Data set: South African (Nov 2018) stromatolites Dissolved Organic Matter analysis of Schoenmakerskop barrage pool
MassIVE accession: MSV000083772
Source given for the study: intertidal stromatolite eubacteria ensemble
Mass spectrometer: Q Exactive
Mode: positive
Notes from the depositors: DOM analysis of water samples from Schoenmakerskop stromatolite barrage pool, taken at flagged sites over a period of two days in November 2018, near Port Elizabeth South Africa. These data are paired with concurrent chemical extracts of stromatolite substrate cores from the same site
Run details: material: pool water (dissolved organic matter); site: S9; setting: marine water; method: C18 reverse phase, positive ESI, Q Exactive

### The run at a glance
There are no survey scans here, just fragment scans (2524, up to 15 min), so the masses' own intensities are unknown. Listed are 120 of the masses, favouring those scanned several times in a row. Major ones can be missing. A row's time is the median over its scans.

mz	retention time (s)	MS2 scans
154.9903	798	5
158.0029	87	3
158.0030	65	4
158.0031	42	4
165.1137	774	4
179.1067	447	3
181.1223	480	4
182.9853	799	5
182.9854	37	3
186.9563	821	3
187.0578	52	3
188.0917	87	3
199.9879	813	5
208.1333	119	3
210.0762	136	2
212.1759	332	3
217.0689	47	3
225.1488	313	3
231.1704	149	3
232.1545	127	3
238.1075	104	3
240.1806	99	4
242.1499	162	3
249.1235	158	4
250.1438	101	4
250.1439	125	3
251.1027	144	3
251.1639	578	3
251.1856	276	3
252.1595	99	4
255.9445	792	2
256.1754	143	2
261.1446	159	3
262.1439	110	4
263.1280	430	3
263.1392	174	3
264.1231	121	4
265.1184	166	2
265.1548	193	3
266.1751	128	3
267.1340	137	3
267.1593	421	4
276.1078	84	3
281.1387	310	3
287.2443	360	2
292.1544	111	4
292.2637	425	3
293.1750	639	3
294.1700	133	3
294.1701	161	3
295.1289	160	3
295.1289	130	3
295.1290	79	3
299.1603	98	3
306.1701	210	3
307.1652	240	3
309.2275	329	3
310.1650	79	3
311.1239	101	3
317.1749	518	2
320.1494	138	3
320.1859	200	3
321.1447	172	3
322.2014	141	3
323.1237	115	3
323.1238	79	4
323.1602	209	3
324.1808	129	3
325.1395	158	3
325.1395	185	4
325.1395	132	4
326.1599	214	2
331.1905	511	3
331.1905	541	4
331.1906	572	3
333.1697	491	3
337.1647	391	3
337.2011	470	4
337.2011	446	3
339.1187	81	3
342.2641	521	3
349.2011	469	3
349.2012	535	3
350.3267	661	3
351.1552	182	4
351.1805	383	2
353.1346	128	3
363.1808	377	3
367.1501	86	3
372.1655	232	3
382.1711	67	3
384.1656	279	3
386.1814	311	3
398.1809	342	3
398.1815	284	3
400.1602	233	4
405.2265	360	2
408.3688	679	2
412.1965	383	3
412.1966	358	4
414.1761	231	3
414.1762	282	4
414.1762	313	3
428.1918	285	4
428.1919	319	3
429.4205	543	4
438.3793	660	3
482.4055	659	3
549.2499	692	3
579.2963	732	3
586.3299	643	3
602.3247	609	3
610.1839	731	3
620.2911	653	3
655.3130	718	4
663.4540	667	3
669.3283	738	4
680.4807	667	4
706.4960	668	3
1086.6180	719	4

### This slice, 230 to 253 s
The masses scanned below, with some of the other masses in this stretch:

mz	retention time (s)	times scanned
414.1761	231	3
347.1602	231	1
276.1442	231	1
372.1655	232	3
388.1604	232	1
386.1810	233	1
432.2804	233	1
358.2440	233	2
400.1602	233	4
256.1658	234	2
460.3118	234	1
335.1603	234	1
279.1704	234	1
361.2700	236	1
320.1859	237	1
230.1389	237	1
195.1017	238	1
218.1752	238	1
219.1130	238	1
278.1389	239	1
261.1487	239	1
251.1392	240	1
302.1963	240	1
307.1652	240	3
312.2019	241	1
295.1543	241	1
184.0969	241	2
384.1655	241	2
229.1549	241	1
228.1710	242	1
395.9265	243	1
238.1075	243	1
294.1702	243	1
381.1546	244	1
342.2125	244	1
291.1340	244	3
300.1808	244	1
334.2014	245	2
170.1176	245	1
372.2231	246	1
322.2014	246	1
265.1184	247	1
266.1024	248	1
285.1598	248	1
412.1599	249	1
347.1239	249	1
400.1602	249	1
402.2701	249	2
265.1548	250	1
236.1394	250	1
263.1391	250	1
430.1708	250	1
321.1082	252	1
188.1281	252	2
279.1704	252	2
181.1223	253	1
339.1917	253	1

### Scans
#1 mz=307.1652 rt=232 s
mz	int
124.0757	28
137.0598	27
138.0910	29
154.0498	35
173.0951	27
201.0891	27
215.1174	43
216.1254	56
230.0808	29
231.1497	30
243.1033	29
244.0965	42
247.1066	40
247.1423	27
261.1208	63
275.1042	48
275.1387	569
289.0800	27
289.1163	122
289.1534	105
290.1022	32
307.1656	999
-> Composition C16H23N2O4+; not identified further.
Peak assignments:
m/z 307.1656 C16H23N2O4+ (precursor)
m/z 275.1387 C15H19N2O3+ (CH4O lost)
m/z 244.0965 C14H14NO3+
m/z 231.1497 C14H19N2O+ (C2H4O3 lost)
m/z 230.0808 C13H12NO3+
m/z 215.1174 C13H15N2O+ (C3H8O3 lost)
m/z 173.0951 C12H13O+
m/z 154.0498 C7H8NO3+
m/z 138.0910 C8H12NO+
m/z 137.0598 C8H9O2+
m/z 124.0757 C7H10NO+

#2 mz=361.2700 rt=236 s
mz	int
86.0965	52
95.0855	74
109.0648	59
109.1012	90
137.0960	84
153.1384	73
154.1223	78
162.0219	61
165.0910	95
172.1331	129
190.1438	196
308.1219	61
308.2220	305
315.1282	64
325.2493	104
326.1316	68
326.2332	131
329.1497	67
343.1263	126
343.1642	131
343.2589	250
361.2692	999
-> Likely formula C18H36N2O5 ([M+H]+, ion C18H37N2O5+).
Peak assignments:
m/z 361.2692 C18H37N2O5+ (precursor)
m/z 343.2589 C18H35N2O4+ (H2O lost)
m/z 326.2332 C18H32NO4+ (H2O + NH3 lost)
m/z 325.2493 C18H33N2O3+ (2 H2O lost)
m/z 308.2220 C18H30NO3+ (2 H2O + NH3 lost)
m/z 190.1438 C9H20NO3+
m/z 172.1331 C9H18NO2+
m/z 165.0910 C10H13O2+
m/z 154.1223 C9H16NO+
m/z 153.1384 C9H17N2+
m/z 137.0960 C9H13O+
m/z 109.1012 C8H13+
m/z 109.0648 C7H9O+
m/z 95.0855 C7H11+
m/z 86.0965 C5H12N+

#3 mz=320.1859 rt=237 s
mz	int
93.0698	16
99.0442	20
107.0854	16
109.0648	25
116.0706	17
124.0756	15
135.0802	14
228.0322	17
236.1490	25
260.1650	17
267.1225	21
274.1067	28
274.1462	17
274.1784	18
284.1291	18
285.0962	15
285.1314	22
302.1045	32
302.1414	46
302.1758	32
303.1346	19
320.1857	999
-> Likely formula C18H25NO4 ([M+H]+, ion C18H26NO4+).

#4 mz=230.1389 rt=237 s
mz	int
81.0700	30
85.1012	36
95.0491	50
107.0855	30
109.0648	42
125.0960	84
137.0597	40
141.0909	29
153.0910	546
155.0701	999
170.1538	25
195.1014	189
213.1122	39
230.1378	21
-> Composition C11H20NO4+; not identified further.
Peak assignments:
m/z 230.1378 C11H20NO4+ (precursor)
m/z 195.1014 C11H15O3+ (H2O + NH3 lost)
m/z 155.0701 C8H11O3+ (C3H9NO lost)
m/z 153.0910 C9H13O2+ (C2H7NO2 lost)
m/z 125.0960 C8H13O+
m/z 109.0648 C7H9O+
m/z 95.0491 C6H7O+

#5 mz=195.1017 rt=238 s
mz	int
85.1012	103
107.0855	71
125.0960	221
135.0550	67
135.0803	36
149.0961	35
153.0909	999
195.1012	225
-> Composition C11H15O3+; not identified further.
Peak assignments:
m/z 195.1012 C11H15O3+ (precursor)
m/z 153.0909 C9H13O2+ (C2H2O lost)
m/z 125.0960 C8H13O+ (C3H2O2 lost)
m/z 107.0855 C8H11+ (C3H4O3 lost)

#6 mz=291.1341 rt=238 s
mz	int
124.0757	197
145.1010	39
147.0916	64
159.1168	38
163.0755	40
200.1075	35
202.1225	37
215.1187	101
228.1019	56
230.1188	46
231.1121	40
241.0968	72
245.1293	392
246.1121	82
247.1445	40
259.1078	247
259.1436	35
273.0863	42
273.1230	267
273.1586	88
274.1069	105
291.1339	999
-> Composition C15H19N2O4+; not identified further.
Peak assignments:
m/z 291.1339 C15H19N2O4+ (precursor)
m/z 274.1069 C15H16NO4+ (NH3 lost)
m/z 273.1230 C15H17N2O3+ (H2O lost)
m/z 259.1078 C14H15N2O3+ (CH4O lost)
m/z 247.1445 C14H19N2O2+ (CO2 lost)
m/z 246.1121 C14H16NO3+ (CH3NO lost)
m/z 245.1293 C14H17N2O2+ (CH2O2 lost)
m/z 241.0968 C14H13N2O2+
m/z 231.1121 C13H15N2O2+ (C2H4O2 lost)
m/z 228.1019 C14H14NO2+ (CH5NO2 lost)
m/z 215.1187 C13H15N2O+ (C2H4O3 lost)
m/z 202.1225 C13H16NO+ (C2H3NO3 lost)
m/z 200.1075 C13H14NO+ (C2H5NO3 lost)
m/z 163.0755 C10H11O2+
m/z 159.1168 C12H15+
m/z 147.0916 C9H11N2+
m/z 145.1010 C11H13+
m/z 124.0757 C7H10NO+

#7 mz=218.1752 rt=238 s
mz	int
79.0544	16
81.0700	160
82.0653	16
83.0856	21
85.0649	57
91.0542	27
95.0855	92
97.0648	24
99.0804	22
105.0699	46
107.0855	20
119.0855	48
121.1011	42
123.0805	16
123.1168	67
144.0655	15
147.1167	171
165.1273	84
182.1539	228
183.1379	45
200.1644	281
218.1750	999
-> Composition C11H24NO3+; not identified further.
Peak assignments:
m/z 218.1750 C11H24NO3+ (precursor)
m/z 200.1644 C11H22NO2+ (H2O lost)
m/z 183.1379 C11H19O2+ (H2O + NH3 lost)
m/z 182.1539 C11H20NO+ (2 H2O lost)
m/z 165.1273 C11H17O+ (2 H2O + NH3 lost)
m/z 147.1167 C11H15+
m/z 123.1168 C9H15+
m/z 123.0805 C8H11O+
m/z 121.1011 C9H13+
m/z 119.0855 C9H11+
m/z 107.0855 C8H11+
m/z 105.0699 C8H9+
m/z 99.0804 C6H11O+
m/z 97.0648 C6H9O+
m/z 95.0855 C7H11+
m/z 91.0542 C7H7+
m/z 85.0649 C5H9O+
m/z 83.0856 C6H11+
m/z 82.0653 C5H8N+
m/z 81.0700 C6H9+
m/z 79.0544 C6H7+

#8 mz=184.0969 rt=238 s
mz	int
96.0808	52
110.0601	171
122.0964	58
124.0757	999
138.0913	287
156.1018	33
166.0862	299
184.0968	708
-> Likely formula C9H13NO3 ([M+H]+, ion C9H14NO3+).
Peak assignments:
m/z 184.0968 C9H14NO3+ (precursor)
m/z 166.0862 C9H12NO2+ (H2O lost)
m/z 138.0913 C8H12NO+ (CH2O2 lost)
m/z 124.0757 C7H10NO+ (C2H4O2 lost)
m/z 122.0964 C8H12N+ (CH2O3 lost)
m/z 110.0601 C6H8NO+ (C3H6O2 lost)
m/z 96.0808 C6H10N+ (C3H4O3 lost)
Ranked candidates for C9H13NO3 [M+H]+:
0.07 CC1(C)OC(=O)C2C(=O)NCCC21
0.04 O=C(O)CC12CCCN1C(=O)CC2 (in silico)
0.89 something else

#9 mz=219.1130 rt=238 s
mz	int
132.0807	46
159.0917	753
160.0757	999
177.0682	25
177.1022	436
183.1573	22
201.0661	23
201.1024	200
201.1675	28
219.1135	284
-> Composition C12H15N2O2+; not identified further.
Peak assignments:
m/z 219.1135 C12H15N2O2+ (precursor)
m/z 201.1024 C12H13N2O+ (H2O lost)
m/z 177.1022 C10H13N2O+ (C2H2O lost)
m/z 160.0757 C10H10NO+ (C2H5NO lost)
m/z 159.0917 C10H11N2+ (C2H4O2 lost)
m/z 132.0807 C9H10N+ (C3H5NO2 lost)

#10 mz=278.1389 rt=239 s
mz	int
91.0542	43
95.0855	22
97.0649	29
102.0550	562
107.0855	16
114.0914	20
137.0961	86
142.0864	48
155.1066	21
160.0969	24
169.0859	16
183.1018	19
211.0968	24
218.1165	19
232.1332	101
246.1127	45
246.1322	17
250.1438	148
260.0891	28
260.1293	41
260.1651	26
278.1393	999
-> Composition C15H20NO4+; not identified further.
Peak assignments:
m/z 278.1393 C15H20NO4+ (precursor)
m/z 250.1438 C14H20NO3+ (CO lost)
m/z 246.1127 C14H16NO3+ (CH4O lost)
m/z 232.1332 C14H18NO2+ (CH2O2 lost)
m/z 211.0968 C11H15O4+ (C4H5N lost)
m/z 160.0969 C7H14NO3+
m/z 142.0864 C7H12NO2+
m/z 137.0961 C9H13O+
m/z 102.0550 C4H8NO2+
m/z 97.0649 C6H9O+
m/z 91.0542 C7H7+

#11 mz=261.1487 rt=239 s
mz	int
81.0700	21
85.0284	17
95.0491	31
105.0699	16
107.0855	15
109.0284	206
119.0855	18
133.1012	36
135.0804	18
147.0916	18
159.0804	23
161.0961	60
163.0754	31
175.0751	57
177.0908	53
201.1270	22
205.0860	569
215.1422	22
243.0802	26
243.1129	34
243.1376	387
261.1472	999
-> Composition C16H21O3+; not identified further.
Peak assignments:
m/z 261.1472 C16H21O3+ (precursor)
m/z 243.1376 C16H19O2+ (H2O lost)
m/z 205.0860 C12H13O3+ (C4H8 lost)
m/z 177.0908 C11H13O2+ (C5H8O lost)
m/z 175.0751 C11H11O2+ (C5H10O lost)
m/z 163.0754 C10H11O2+ (C6H10O lost)
m/z 161.0961 C11H13O+
m/z 133.1012 C10H13+
m/z 109.0284 C6H5O2+
m/z 95.0491 C6H7O+

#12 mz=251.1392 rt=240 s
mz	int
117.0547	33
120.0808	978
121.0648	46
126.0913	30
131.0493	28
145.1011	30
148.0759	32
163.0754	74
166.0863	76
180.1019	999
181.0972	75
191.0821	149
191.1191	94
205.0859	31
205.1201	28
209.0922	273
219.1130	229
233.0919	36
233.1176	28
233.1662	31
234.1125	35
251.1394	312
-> Tentatively COC(=O)C(Cc1ccccc1)NC(=O)C(C)N or a related isomer (C13H18N2O3, [M+H]+).
Peak assignments:
m/z 251.1394 C13H19N2O3+ (precursor)
m/z 219.1130 C12H15N2O2+ (CH4O lost)
m/z 209.0922 C10H13N2O3+ (C3H6 lost)
m/z 191.0821 C10H11N2O2+ (C3H8O lost)
m/z 181.0972 C9H13N2O2+ (C4H6O lost)
m/z 180.1019 C10H14NO2+ (C3H5NO lost)
m/z 166.0863 C9H12NO2+ (C4H7NO lost)
m/z 163.0754 C10H11O2+ (C3H8N2O lost)
m/z 121.0648 C8H9O+
m/z 120.0808 C8H10N+

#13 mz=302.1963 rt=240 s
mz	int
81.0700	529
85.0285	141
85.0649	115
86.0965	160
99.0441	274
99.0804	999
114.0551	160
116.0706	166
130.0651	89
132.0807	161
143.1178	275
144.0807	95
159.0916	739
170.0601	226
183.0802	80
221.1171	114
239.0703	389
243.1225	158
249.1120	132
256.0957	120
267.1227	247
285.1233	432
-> Mass differences fit C3H9N to 243.1225. By mass alone: 159.0916 C10H11N2+, 143.1178 C7H15N2O+, 116.0706 C5H10NO2+, 114.0551 C5H8NO2+, 99.0804 C6H11O+, 99.0441 C5H7O2+, 86.0965 C5H12N+, 85.0649 C5H9O+, 85.0285 C4H5O2+, 81.0700 C6H9+. Commonly read as 159.0916 (tryptophan immonium), 86.0965 (leucine or isoleucine immonium), though other structures fit.

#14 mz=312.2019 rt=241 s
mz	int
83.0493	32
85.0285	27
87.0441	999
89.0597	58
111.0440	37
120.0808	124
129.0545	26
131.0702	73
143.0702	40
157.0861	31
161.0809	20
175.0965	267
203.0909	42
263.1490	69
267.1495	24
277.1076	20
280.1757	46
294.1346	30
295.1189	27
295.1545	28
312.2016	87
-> Likely formula C13H26O7 ([M+NH4]+, ion C13H30NO7+).
Peak assignments:
m/z 312.2016 C13H30NO7+ (precursor)
m/z 280.1757 C12H26NO6+ (CH4O lost)
m/z 263.1490 C12H23O6+
m/z 143.0702 C7H11O3+
m/z 131.0702 C6H11O3+
m/z 89.0597 C4H9O2+
m/z 87.0441 C4H7O2+

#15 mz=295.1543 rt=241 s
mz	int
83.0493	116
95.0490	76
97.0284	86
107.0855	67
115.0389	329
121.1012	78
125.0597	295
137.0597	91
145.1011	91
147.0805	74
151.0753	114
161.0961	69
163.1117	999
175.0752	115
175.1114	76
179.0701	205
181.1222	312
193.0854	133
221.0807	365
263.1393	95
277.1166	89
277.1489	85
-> Mass differences fit C5H8O4 to 163.1117. Candidate ion formulas, none certain: C16H23O5+, score 0.72. If right, neutral C16H22O5, [M+H]+. Assuming C16H23O5+: fragments: 221.0807 C12H13O4+, 193.0854 C11H13O3+, 181.1222 C11H17O2+, 179.0701 C10H11O3+, 175.1114 C12H15O+, 175.0752 C11H11O2+, 163.1117 C11H15O+, 161.0961 C11H13O+, 151.0753 C9H11O2+, 147.0805 C10H11O+, 145.1011 C11H13+, 137.0597 C8H9O2+, 125.0597 C7H9O2+, 121.1012 C9H13+, 115.0389 C5H7O3+, 107.0855 C8H11+, 97.0284 C5H5O2+, 95.0490 C6H7O+, 83.0493 C5H7O+.

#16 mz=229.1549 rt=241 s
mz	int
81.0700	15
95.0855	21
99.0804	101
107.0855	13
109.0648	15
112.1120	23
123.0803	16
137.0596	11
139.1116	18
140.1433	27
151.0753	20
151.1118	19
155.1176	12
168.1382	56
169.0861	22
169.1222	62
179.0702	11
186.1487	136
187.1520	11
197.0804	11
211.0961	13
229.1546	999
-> Likely formula C11H20N2O3 ([M+H]+, ion C11H21N2O3+).
Peak assignments:
m/z 229.1546 C11H21N2O3+ (precursor)
m/z 186.1487 C10H20NO2+ (HNCO lost)
m/z 169.1222 C10H17O2+ (CH4N2O lost)
m/z 169.0861 C9H13O3+ (C2H8N2 lost)
m/z 168.1382 C10H18NO+ (CH3NO2 lost)
m/z 155.1176 C8H15N2O+ (C3H6O2 lost)
m/z 151.1118 C10H15O+ (CH6N2O2 lost)
m/z 151.0753 C9H11O2+
m/z 140.1433 C9H18N+ (C2H3NO3 lost)
m/z 139.1116 C9H15O+ (C2H6N2O2 lost)
m/z 137.0596 C8H9O2+
m/z 123.0803 C8H11O+
m/z 112.1120 C7H14N+
m/z 109.0648 C7H9O+
m/z 107.0855 C8H11+
m/z 99.0804 C6H11O+
m/z 95.0855 C7H11+
m/z 81.0700 C6H9+

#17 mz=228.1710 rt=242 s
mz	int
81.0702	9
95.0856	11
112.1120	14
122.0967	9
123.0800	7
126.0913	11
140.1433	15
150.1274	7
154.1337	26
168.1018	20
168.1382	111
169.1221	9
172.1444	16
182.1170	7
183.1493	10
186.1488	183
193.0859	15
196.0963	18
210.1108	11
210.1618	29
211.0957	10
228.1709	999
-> Likely formula C11H21N3O2 ([M+H]+, ion C11H22N3O2+).
Peak assignments:
m/z 228.1709 C11H22N3O2+ (precursor)
m/z 186.1488 C10H20NO2+ (CH2N2 lost)
m/z 183.1493 C10H19N2O+ (CH3NO lost)
m/z 172.1444 C8H18N3O+ (C3H4O lost)
m/z 169.1221 C10H17O2+ (CH5N3 lost)
m/z 168.1382 C10H18NO+ (CH4N2O lost)
m/z 168.1018 C9H14NO2+ (C2H8N2 lost)
m/z 154.1337 C8H16N3+ (C3H6O2 lost)
m/z 140.1433 C9H18N+ (C2H4N2O2 lost)
m/z 126.0913 C7H12NO+
m/z 122.0967 C8H12N+
m/z 112.1120 C7H14N+
m/z 95.0856 C7H11+
m/z 81.0702 C6H9+

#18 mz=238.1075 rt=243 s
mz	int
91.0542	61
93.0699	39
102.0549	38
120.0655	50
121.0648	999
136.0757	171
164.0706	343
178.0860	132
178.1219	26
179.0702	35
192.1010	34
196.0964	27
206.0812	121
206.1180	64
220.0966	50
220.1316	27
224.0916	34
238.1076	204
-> Likely formula C12H15NO4 ([M+H]+, ion C12H16NO4+).
Peak assignments:
m/z 238.1076 C12H16NO4+ (precursor)
m/z 220.0966 C12H14NO3+ (H2O lost)
m/z 206.0812 C11H12NO3+ (CH4O lost)
m/z 178.0860 C10H12NO2+ (C2H4O2 lost)
m/z 164.0706 C9H10NO2+ (C3H6O2 lost)
m/z 136.0757 C8H10NO+
m/z 121.0648 C8H9O+
m/z 120.0655 C4H10NO3+
m/z 91.0542 C7H7+
Ranked candidates for C12H15NO4 [M+H]+:
0.13 CC(C(=O)O)C(=O)NCCc1ccc(O)cc1
0.03 4-[2-(4-hydroxyphenyl)ethylamino]-4-oxobutanoic acid, O=C(O)CCC(=O)NCCc1ccc(O)cc1
0.84 something else

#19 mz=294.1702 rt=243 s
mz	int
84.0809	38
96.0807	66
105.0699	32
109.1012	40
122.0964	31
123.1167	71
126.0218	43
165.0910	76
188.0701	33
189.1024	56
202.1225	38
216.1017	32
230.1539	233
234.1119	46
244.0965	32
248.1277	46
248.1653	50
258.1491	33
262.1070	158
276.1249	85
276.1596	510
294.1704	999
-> Composition C16H24NO4+; not identified further.
Peak assignments:
m/z 294.1704 C16H24NO4+ (precursor)
m/z 276.1596 C16H22NO3+ (H2O lost)
m/z 258.1491 C16H20NO2+ (2 H2O lost)
m/z 248.1653 C15H22NO2+ (CH2O2 lost)
m/z 248.1277 C14H18NO3+ (C2H6O lost)
m/z 234.1119 C13H16NO3+ (C3H8O lost)
m/z 230.1539 C15H20NO+ (CH2O2 + H2O lost)
m/z 216.1017 C13H14NO2+
m/z 202.1225 C13H16NO+ (C3H8O3 lost)
m/z 165.0910 C10H13O2+
m/z 123.1167 C9H15+
m/z 122.0964 C8H12N+
m/z 109.1012 C8H13+
m/z 105.0699 C8H9+
m/z 96.0807 C6H10N+
m/z 84.0809 C5H10N+

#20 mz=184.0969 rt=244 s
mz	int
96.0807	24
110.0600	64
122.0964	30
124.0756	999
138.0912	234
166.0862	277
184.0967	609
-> Likely formula C9H13NO3 ([M+H]+, ion C9H14NO3+).
Peak assignments:
m/z 184.0967 C9H14NO3+ (precursor)
m/z 166.0862 C9H12NO2+ (H2O lost)
m/z 138.0912 C8H12NO+ (CH2O2 lost)
m/z 124.0756 C7H10NO+ (C2H4O2 lost)
m/z 110.0600 C6H8NO+ (C3H6O2 lost)
Ranked candidates for C9H13NO3 [M+H]+:
0.07 CC1(C)OC(=O)C2C(=O)NCCC21
0.04 O=C(O)CC12CCCN1C(=O)CC2 (in silico)
0.89 something else

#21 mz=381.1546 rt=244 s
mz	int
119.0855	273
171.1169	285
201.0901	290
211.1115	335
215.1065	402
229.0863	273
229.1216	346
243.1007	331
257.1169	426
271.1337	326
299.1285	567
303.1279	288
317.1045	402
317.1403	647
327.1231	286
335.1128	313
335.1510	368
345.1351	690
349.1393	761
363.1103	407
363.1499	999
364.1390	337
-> Likely formula C19H24O8 ([M+H]+, ion C19H25O8+).
Peak assignments:
m/z 335.1128 C17H19O7+ (C2H6O lost)
m/z 327.1231 C19H19O5+ (3 H2O lost)
m/z 299.1285 C18H19O4+
m/z 271.1337 C17H19O3+
m/z 257.1169 C16H17O3+
m/z 243.1007 C15H15O3+
m/z 229.1216 C15H17O2+
m/z 229.0863 C14H13O3+
m/z 215.1065 C14H15O2+
m/z 211.1115 C15H15O+
m/z 201.0901 C13H13O2+
m/z 171.1169 C13H15+
m/z 119.0855 C9H11+

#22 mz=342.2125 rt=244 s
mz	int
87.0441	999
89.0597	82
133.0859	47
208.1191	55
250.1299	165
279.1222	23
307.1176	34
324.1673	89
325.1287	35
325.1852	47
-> Likely formula C14H28O8 ([M+NH4]+, ion C14H32NO8+).
Peak assignments:
m/z 325.1852 C14H29O8+ (NH3 lost)
m/z 133.0859 C6H13O3+
m/z 89.0597 C4H9O2+
m/z 87.0441 C4H7O2+
Ranked candidates for C14H28O8 [M+NH4]+:
0.10 formylmethyl hexaethylene glycol, O=CCOCCOCCOCCOCCOCCOCCO
0.03 CC(=O)OCCOCCOCCOCCOCCOCCO (in silico)
0.87 something else

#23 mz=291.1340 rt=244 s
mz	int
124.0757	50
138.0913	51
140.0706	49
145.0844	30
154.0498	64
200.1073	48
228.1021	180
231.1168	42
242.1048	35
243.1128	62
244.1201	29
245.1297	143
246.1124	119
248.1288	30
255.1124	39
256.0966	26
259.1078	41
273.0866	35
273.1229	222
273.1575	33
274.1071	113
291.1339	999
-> Likely formula C15H18N2O4 ([M+H]+, ion C15H19N2O4+).
Peak assignments:
m/z 291.1339 C15H19N2O4+ (precursor)
m/z 274.1071 C15H16NO4+ (NH3 lost)
m/z 273.1229 C15H17N2O3+ (H2O lost)
m/z 259.1078 C14H15N2O3+ (CH4O lost)
m/z 256.0966 C15H14NO3+ (H2O + NH3 lost)
m/z 255.1124 C15H15N2O2+ (2 H2O lost)
m/z 248.1288 C14H18NO3+ (HNCO lost)
m/z 246.1124 C14H16NO3+ (CH3NO lost)
m/z 244.1201 C14H16N2O2+•
m/z 243.1128 C14H15N2O2+ (CH4O2 lost)
m/z 242.1048 C14H14N2O2+•
m/z 228.1021 C14H14NO2+ (CH5NO2 lost)
m/z 200.1073 C13H14NO+ (C2H5NO3 lost)
m/z 154.0498 C7H8NO3+
m/z 140.0706 C7H10NO2+
m/z 138.0913 C8H12NO+
m/z 124.0757 C7H10NO+

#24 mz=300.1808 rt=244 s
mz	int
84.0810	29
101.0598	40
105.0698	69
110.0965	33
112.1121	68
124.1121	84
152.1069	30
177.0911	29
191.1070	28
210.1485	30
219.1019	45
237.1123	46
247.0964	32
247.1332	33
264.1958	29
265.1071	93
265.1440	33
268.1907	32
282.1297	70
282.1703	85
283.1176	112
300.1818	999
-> Composition C15H26NO5+; not identified further.
Peak assignments:
m/z 300.1818 C15H26NO5+ (precursor)
m/z 282.1703 C15H24NO4+ (H2O lost)
m/z 265.1440 C15H21O4+ (H2O + NH3 lost)
m/z 247.1332 C15H19O3+ (2 H2O + NH3 lost)
m/z 237.1123 C13H17O4+
m/z 219.1019 C13H15O3+
m/z 210.1485 C12H20NO2+ (C3H6O3 lost)
m/z 191.1070 C12H15O2+
m/z 152.1069 C9H14NO+
m/z 105.0698 C8H9+
m/z 101.0598 C5H9O2+

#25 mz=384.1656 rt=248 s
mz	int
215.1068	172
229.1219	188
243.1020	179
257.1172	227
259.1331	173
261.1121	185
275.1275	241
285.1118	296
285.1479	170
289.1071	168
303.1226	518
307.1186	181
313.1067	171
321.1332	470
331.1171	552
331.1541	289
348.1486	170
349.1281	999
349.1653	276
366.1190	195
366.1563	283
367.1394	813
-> Composition C18H26NO8+; not identified further.
Peak assignments:
m/z 367.1394 C18H23O8+ (NH3 lost)
m/z 349.1281 C18H21O7+ (H2O + NH3 lost)
m/z 331.1171 C18H19O6+ (2 H2O + NH3 lost)
m/z 321.1332 C17H21O6+ (CH5NO2 lost)
m/z 313.1067 C18H17O5+
m/z 303.1226 C17H19O5+
m/z 289.1071 C16H17O5+
m/z 285.1118 C17H17O4+
m/z 275.1275 C16H19O4+
m/z 261.1121 C15H17O4+
m/z 259.1331 C16H19O3+
m/z 257.1172 C16H17O3+
m/z 243.1020 C15H15O3+
m/z 229.1219 C15H17O2+
m/z 215.1068 C14H15O2+

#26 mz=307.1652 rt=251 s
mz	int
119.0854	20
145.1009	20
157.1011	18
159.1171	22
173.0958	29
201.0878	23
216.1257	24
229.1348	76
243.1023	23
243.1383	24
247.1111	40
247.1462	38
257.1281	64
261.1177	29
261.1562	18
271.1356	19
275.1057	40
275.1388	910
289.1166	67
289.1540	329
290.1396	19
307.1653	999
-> Likely formula C16H22N2O4 ([M+H]+, ion C16H23N2O4+).
Peak assignments:
m/z 307.1653 C16H23N2O4+ (precursor)
m/z 289.1540 C16H21N2O3+ (H2O lost)
m/z 275.1388 C15H19N2O3+ (CH4O lost)
m/z 257.1281 C15H17N2O2+

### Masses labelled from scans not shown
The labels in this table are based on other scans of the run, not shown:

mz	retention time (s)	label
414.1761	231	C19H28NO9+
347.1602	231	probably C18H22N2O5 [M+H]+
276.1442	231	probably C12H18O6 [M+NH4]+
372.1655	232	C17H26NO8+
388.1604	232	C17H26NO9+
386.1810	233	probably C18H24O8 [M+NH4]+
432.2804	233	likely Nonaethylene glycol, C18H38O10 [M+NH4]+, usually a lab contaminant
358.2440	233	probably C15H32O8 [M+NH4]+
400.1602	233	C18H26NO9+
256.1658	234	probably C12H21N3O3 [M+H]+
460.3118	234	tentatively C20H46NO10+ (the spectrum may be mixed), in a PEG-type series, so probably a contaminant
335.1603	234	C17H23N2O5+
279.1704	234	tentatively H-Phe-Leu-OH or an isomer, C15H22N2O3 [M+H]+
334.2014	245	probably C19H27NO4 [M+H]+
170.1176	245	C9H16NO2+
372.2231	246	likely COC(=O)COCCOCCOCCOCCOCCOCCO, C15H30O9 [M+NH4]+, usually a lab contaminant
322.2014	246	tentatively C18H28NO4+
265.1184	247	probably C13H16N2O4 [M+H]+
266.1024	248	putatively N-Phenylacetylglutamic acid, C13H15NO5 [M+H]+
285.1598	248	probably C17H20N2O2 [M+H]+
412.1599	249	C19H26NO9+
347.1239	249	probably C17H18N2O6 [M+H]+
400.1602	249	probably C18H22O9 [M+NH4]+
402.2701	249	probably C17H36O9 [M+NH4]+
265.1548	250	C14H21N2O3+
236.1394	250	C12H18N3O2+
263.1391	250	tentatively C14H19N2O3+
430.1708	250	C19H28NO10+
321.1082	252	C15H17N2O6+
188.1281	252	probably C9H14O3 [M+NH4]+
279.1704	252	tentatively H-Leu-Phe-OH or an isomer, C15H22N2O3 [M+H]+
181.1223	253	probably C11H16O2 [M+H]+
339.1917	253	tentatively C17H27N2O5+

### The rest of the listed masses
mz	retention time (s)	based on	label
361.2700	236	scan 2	probably C18H36N2O5 [M+H]+
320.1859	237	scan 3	probably C18H25NO4 [M+H]+
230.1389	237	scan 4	C11H20NO4+
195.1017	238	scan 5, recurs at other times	C11H15O3+ (perhaps background, or a peak's tail)
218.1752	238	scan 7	C11H24NO3+
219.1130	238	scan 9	C12H15N2O2+
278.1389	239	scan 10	C15H20NO4+
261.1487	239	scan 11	C16H21O3+
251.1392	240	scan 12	tentatively COC(=O)C(Cc1ccccc1)NC(=O)C(C)N or an isomer, C13H18N2O3 [M+H]+
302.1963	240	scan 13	unknown
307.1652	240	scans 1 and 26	probably C16H22N2O4 [M+H]+
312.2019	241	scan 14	probably C13H26O7 [M+NH4]+
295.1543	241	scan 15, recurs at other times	unknown (perhaps background, or a peak's tail)
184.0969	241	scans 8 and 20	probably C9H13NO3 [M+H]+
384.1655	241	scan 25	C18H26NO8+
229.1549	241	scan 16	probably C11H20N2O3 [M+H]+
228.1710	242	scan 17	probably C11H21N3O2 [M+H]+
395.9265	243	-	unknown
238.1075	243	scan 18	probably C12H15NO4 [M+H]+
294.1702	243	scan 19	C16H24NO4+
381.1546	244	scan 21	probably C19H24O8 [M+H]+
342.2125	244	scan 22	probably C14H28O8 [M+NH4]+
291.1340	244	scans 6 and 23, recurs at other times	probably C15H18N2O4 [M+H]+ (perhaps background, or a peak's tail)
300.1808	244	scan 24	C15H26NO5+